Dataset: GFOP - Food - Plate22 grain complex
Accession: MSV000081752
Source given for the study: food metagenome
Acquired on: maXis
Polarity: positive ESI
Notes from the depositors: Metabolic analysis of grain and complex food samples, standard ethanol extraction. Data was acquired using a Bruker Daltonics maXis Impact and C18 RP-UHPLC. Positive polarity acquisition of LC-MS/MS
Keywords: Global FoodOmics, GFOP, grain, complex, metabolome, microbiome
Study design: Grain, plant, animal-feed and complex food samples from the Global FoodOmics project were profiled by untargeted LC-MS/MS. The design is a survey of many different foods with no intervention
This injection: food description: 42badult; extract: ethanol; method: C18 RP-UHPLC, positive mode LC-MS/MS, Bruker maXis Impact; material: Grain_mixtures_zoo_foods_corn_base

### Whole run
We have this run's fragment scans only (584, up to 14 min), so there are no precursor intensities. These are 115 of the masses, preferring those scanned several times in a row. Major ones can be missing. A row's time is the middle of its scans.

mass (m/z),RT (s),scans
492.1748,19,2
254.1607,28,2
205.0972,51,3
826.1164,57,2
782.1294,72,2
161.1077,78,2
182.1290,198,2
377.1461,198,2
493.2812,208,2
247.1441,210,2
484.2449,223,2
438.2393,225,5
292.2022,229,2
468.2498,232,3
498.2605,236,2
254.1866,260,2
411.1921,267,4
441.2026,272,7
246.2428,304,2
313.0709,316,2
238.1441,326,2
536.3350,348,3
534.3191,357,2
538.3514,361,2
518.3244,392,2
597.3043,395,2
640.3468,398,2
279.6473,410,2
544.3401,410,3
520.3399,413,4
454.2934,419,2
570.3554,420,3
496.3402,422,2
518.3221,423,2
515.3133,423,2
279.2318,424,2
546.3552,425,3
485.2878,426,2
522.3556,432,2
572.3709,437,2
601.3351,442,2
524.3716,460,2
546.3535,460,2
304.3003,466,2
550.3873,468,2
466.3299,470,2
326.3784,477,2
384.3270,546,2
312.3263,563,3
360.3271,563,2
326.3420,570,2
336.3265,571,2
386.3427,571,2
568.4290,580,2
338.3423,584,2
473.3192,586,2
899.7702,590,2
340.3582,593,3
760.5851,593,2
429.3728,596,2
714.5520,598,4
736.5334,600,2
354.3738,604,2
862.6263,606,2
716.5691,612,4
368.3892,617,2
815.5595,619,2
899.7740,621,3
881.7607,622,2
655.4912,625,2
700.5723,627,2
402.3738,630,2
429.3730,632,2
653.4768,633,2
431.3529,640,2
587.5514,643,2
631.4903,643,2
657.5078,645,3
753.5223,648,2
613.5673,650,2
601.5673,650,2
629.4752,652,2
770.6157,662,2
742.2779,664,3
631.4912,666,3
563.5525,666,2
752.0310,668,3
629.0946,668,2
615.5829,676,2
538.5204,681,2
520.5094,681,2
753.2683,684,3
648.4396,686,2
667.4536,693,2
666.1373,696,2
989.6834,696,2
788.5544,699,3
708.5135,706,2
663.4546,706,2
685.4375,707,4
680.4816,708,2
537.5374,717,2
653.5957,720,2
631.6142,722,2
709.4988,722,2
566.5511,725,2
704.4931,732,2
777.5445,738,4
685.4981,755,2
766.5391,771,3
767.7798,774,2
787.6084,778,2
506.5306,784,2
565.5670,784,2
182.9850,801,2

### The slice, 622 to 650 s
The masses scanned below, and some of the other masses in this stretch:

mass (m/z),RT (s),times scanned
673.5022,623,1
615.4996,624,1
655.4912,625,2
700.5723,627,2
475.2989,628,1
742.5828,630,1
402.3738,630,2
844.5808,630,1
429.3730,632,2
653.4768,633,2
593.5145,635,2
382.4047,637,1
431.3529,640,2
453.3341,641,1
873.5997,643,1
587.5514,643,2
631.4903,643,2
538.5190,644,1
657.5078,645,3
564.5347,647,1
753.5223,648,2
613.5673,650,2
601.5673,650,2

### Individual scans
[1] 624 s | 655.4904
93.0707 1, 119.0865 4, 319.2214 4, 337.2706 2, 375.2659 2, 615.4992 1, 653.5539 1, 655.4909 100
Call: Best ion formula, uncertain: C39H68NaO6+. A better scan would help confirm this.

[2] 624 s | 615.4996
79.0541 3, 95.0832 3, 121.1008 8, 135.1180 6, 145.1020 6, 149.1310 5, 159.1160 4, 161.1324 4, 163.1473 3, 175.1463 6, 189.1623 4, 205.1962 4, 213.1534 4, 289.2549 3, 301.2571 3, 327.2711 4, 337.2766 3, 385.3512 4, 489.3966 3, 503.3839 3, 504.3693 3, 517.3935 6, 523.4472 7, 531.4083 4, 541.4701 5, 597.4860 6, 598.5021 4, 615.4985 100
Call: The ion is C39H67O5+.

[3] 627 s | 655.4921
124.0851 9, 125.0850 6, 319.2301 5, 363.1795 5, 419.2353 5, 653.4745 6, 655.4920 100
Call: Best ion formula, uncertain: C39H68NaO6+. A better scan would help confirm this.

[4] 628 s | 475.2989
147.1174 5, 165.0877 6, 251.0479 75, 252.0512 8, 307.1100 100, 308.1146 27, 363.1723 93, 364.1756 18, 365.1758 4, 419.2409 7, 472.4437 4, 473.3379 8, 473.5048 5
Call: C28H44O4P+; most likely C28H43O4P as [M+H]+. No structure assigned. Class: Organic phosphoric acids and derivatives.
Peak assignments: 363.1723: C20H28O4P+ | 307.1100: C16H20O4P+ | 251.0479: C12H12O4P+ | 147.1174: C11H15+

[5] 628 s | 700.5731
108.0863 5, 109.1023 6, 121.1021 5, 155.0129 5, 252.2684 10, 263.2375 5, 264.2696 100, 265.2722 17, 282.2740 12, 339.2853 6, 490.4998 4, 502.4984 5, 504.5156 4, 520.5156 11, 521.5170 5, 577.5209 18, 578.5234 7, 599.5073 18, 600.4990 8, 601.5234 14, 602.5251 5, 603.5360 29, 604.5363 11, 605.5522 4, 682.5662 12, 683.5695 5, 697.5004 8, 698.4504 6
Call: Level 3: HexCer 18:1;O2/16:0 | C40H77NO8 | [M+H]+.
Peak assignments: 605.5522: C39H73O4+ (CH5NO4 lost) | 603.5360: C39H71O4+ | 600.4990: C38H66NO4+ | 577.5209: C37H69O4+ | 502.4984: C34H64NO+ | 264.2696: C18H34N+ | 263.2375: C18H31O+ | 252.2684: C17H34N+ | 121.1021: C9H13+ | 109.1023: C8H13+

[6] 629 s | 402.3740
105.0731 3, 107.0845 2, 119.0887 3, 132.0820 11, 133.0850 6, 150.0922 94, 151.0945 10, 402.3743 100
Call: Best ion formula, uncertain: C27H48NO+. A better scan would help confirm this.
Peak assignments: 402.3743: C27H48NO+ (precursor) | 150.0922: C9H12NO+ | 132.0820: C9H10N+

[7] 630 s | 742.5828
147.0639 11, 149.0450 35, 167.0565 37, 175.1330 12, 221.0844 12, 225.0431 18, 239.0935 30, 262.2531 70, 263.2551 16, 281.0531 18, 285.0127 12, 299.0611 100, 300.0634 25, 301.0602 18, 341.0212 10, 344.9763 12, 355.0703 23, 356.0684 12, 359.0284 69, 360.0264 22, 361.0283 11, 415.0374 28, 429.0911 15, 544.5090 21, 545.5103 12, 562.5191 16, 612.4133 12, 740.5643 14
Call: Mass differences fit C6H12O6 to 562.5191. Fragments with one fitting formula: 167.0565 C6H7N4O2+, 149.0450 C5H9O5+.

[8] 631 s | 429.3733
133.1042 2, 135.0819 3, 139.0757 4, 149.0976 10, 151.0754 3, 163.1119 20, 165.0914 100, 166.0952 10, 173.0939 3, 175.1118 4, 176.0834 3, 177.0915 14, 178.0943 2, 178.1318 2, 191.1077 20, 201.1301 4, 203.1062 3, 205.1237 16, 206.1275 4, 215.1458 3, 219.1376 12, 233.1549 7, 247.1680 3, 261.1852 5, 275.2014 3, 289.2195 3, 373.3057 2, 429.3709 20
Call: The ion is C29H49O2+. Class: Prenol lipids.
Possible structures for C29H48O2 [M+H]+ (probability): Cc1c(C)c2c(c(C)c1O)CCC(C)(C=CCC(C)CCCC(C)CCCC(C)C)O2 (0.26) | not listed (0.74)
Peak assignments: 429.3709: C29H49O2+ (precursor) | 261.1852: C17H25O2+ | 233.1549: C15H21O2+ | 219.1376: C14H19O2+ | 205.1237: C13H17O2+ | 191.1077: C12H15O2+ | 177.0915: C11H13O2+ | 165.0914: C10H13O2+ | 163.1119: C11H15O+ | 139.0757: C8H11O2+

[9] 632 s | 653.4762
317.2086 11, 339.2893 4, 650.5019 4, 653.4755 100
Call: Best ion formula, uncertain: C39H66NaO6+.
Peak assignments: 653.4755: C39H66NaO6+ (precursor) | 339.2893: C21H39O3+ | 317.2086: C18H30NaO3+

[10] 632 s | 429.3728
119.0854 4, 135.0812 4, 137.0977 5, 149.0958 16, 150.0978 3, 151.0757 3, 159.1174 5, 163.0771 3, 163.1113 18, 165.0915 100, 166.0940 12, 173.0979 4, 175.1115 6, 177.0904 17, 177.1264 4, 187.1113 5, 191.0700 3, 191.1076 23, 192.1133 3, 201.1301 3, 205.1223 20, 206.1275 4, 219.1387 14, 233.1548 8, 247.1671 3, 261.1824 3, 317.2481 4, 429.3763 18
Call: C29H49O2+; most likely C29H48O2 as [M+H]+. No structure assigned. Class: Prenol lipids.
Peak assignments: 429.3763: C29H49O2+ (precursor) | 233.1548: C15H21O2+ | 219.1387: C14H19O2+ | 205.1223: C13H17O2+ | 191.1076: C12H15O2+ | 187.1113: C13H15O+ | 177.0904: C11H13O2+ | 175.1115: C12H15O+ | 165.0915: C10H13O2+ | 163.1113: C11H15O+ | 159.1174: C12H15+ | 149.0958: C10H13O+ | 135.0812: C9H11O+ | 119.0854: C9H11+

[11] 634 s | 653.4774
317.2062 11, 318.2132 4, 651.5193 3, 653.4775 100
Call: Best ion formula, uncertain: C39H66NaO6+. A better scan would help confirm this.

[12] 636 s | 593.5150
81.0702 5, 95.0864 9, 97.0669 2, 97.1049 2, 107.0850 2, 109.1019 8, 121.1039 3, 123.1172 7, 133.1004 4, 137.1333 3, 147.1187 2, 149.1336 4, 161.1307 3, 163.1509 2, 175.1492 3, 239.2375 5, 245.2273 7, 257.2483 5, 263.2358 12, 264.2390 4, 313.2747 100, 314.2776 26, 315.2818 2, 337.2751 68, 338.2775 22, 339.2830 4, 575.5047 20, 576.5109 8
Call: Best ion formula, uncertain: C37H69O5+.
Peak assignments: 575.5047: C37H67O4+ (H2O lost) | 337.2751: C21H37O3+ | 313.2747: C19H37O3+ | 257.2483: C16H33O2+ | 245.2273: C18H29+ | 239.2375: C16H31O+ | 123.1172: C9H15+ | 109.1019: C8H13+ | 95.0864: C7H11+ | 81.0702: C6H9+

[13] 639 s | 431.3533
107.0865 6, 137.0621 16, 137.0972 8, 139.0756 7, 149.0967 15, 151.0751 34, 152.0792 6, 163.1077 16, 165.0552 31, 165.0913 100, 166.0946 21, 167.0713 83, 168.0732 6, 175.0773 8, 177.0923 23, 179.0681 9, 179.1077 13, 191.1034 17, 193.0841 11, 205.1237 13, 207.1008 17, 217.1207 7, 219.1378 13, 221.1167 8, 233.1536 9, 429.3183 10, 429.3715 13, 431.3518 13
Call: Best ion formula, uncertain: C28H47O3+. A better scan would help confirm this.
Possible structures for C28H46O3 [M+H]+ (probability): CC1=C(C)C2=C(CCC(C)(CCCC(C)CCCC(C)CCCC(C)C)O2)C(=O)C1=O (0.07) | CC(=CCC1=C(O)C(C)=C(C)C(=O)C1=O)CCCC(C)CCCC(C)CCCC(C)C (0.04) | Cc1c(O)cc2c(c1C)OC(C)(CCCC(C)CCCC(C)CCCC(C)C)CC2=O (0.03) | not listed (0.86)
Peak assignments: 431.3518: C28H47O3+ (precursor) | 233.1536: C15H21O2+ | 219.1378: C14H19O2+ | 179.1077: C11H15O2+ | 177.0923: C11H13O2+ | 167.0713: C9H11O3+ | 165.0913: C10H13O2+ | 165.0552: C9H9O3+ | 151.0751: C9H11O2+ | 149.0967: C10H13O+ | 139.0756: C8H11O2+ | 137.0972: C9H13O+ | 107.0865: C8H11+

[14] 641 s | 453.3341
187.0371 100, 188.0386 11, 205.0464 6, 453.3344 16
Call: Best ion formula, uncertain: C28H46NaO3+.
Possible structures for C28H46O3 [M+Na]+ (probability): Cc1c(O)cc2c(c1C=O)OC(C)(CCCC(C)CCCC(C)CCCC(C)C)CC2 (0.11) | Cc1cc(O)c(C=O)c2c1OC(C)(CCCC(C)CCCC(C)CCCC(C)C)CC2 (0.10) | CC(=O)c1c(O)ccc2c1OC(C)(CCCC(C)CCCC(C)CCCC(C)C)CC2 (0.06) | CC(=O)c1cc2c(cc1O)OC(C)(CCCC(C)CCCC(C)CCCC(C)C)CC2 (0.04) | not listed (0.69)
Peak assignments: 453.3344: C28H46NaO3+ (precursor) | 187.0371: C9H8NaO3+

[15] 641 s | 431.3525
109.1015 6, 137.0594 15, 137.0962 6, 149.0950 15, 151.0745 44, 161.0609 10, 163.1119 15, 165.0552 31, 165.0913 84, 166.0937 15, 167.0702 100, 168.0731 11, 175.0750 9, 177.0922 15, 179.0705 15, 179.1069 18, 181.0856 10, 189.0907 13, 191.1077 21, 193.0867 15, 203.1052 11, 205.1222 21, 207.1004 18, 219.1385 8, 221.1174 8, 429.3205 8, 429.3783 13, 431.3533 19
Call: Best ion formula, uncertain: C28H47O3+.
Possible structures for C28H46O3 [M+H]+ (probability): CC1=C(C)C2=C(CCC(C)(CCCC(C)CCCC(C)CCCC(C)C)O2)C(=O)C1=O (0.11) | CC(=CCC1=C(O)C(C)=C(C)C(=O)C1=O)CCCC(C)CCCC(C)CCCC(C)C (0.06) | Cc1c(O)cc2c(c1C)OC(C)(CCCC(C)CCCC(C)CCCC(C)C)CC2=O (0.05) | Cc1c(O)cc2c(c1C=O)OC(C)(CCCC(C)CCCC(C)CCCC(C)C)CC2 (0.03) | not listed (0.75)
Peak assignments: 431.3533: C28H47O3+ (precursor) | 221.1174: C13H17O3+ | 219.1385: C14H19O2+ | 205.1222: C13H17O2+ | 193.0867: C11H13O3+ | 191.1077: C12H15O2+ | 189.0907: C12H13O2+ | 181.0856: C10H13O3+ | 179.1069: C11H15O2+ | 179.0705: C10H11O3+ | 177.0922: C11H13O2+ | 175.0750: C11H11O2+ | 167.0702: C9H11O3+ | 165.0913: C10H13O2+ | 165.0552: C9H9O3+ | 163.1119: C11H15O+ | 161.0609: C10H9O2+ | 137.0962: C9H13O+ | 137.0594: C8H9O2+ | 109.1015: C8H13+

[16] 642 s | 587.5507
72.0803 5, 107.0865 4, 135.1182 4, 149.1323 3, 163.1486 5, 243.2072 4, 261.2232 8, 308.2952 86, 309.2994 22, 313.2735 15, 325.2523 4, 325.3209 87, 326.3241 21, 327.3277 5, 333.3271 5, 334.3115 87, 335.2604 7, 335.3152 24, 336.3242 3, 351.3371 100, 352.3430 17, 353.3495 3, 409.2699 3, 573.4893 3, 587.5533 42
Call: C38H71N2O2+; most likely C38H70N2O2 as [M+H]+. No structure assigned.
Possible structures for C38H70N2O2 [M+H]+ (probability): CCCCCC=CCC=CCCCCCCCC(=O)NCCCCNC(=O)CCCCCCCC=CCCCCCC (in silico) (0.16) | not listed (0.84)
Peak assignments: 587.5533: C38H71N2O2+ (precursor) | 351.3371: C22H43N2O+ | 334.3115: C22H40NO+ | 333.3271: C22H41N2+ | 325.3209: C20H41N2O+ | 308.2952: C20H38NO+ | 163.1486: C12H19+ | 107.0865: C8H11+ | 72.0803: C4H10N+

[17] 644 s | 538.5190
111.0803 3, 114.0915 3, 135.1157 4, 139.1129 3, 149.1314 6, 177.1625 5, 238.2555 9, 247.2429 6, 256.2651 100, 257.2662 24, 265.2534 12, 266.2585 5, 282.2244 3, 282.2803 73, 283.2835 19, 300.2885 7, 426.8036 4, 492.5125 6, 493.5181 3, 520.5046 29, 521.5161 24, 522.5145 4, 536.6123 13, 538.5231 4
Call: C34H68NO3+; most likely C34H67NO3 as [M+H]+. No structure assigned.

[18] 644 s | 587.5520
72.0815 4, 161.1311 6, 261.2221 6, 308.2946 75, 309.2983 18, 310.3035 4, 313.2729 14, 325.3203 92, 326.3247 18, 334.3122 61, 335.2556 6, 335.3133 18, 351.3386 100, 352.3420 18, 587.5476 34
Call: C38H71N2O2+; most likely C38H70N2O2 as [M+H]+. No structure assigned.
Possible structures for C38H70N2O2 [M+H]+ (probability): CCCCCC=CCC=CCCCCCCCC(=O)NCCCCNC(=O)CCCCCCCC=CCCCCCC (in silico) (0.16) | not listed (0.84)
Peak assignments: 587.5476: C38H71N2O2+ (precursor) | 351.3386: C22H43N2O+ | 334.3122: C22H40NO+ | 308.2946: C20H38NO+ | 261.2221: C18H29O+ | 72.0815: C4H10N+

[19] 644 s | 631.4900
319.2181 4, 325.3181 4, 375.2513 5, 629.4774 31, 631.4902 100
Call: The ion is C37H68NaO6+. A better scan would help confirm this.

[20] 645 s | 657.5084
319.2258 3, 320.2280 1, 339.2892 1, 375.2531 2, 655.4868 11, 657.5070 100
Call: Best ion formula, uncertain: C39H70NaO6+. A better scan would help confirm this.

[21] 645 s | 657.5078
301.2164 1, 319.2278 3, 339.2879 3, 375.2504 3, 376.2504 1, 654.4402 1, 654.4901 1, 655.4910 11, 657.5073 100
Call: The ion is C39H70NaO6+.

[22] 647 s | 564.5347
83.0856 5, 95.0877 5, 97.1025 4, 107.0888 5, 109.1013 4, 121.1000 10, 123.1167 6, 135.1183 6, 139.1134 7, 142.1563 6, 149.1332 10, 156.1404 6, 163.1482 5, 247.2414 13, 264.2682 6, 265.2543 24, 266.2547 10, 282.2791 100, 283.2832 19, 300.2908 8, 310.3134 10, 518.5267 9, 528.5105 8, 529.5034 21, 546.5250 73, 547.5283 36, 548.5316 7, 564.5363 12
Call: Mass differences fit H2O to 546.5250. Fragments with one fitting formula: 149.1332 C11H17+, 123.1167 C9H15+.

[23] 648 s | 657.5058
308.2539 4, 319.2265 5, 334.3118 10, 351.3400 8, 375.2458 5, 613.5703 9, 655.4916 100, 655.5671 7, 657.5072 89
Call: The ion is C39H70NaO6+. A better scan would help confirm this.

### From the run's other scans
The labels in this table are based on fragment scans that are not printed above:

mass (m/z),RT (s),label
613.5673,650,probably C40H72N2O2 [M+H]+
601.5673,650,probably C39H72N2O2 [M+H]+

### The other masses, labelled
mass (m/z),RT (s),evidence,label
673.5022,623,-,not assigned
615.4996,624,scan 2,probably C39H67O5+
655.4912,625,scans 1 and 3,tentatively C39H68NaO6+
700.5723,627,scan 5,"HexCer 18:1;O2/16:0, C40H77NO8 [M+H]+"
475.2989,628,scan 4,probably C28H43O4P [M+H]+
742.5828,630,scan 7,not assigned
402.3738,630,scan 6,tentatively C27H48NO+
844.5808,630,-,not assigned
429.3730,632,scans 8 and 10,probably C29H48O2 [M+H]+
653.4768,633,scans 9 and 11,tentatively C39H66NaO6+
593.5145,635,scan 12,tentatively C37H69O5+
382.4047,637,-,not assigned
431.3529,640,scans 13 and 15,tentatively C28H47O3+
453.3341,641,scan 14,tentatively C28H46NaO3+
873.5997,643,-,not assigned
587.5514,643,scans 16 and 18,probably C38H70N2O2 [M+H]+
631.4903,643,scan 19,probably C37H68NaO6+
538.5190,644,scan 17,probably C34H67NO3 [M+H]+
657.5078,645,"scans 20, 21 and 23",tentatively C39H70NaO6+
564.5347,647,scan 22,not assigned
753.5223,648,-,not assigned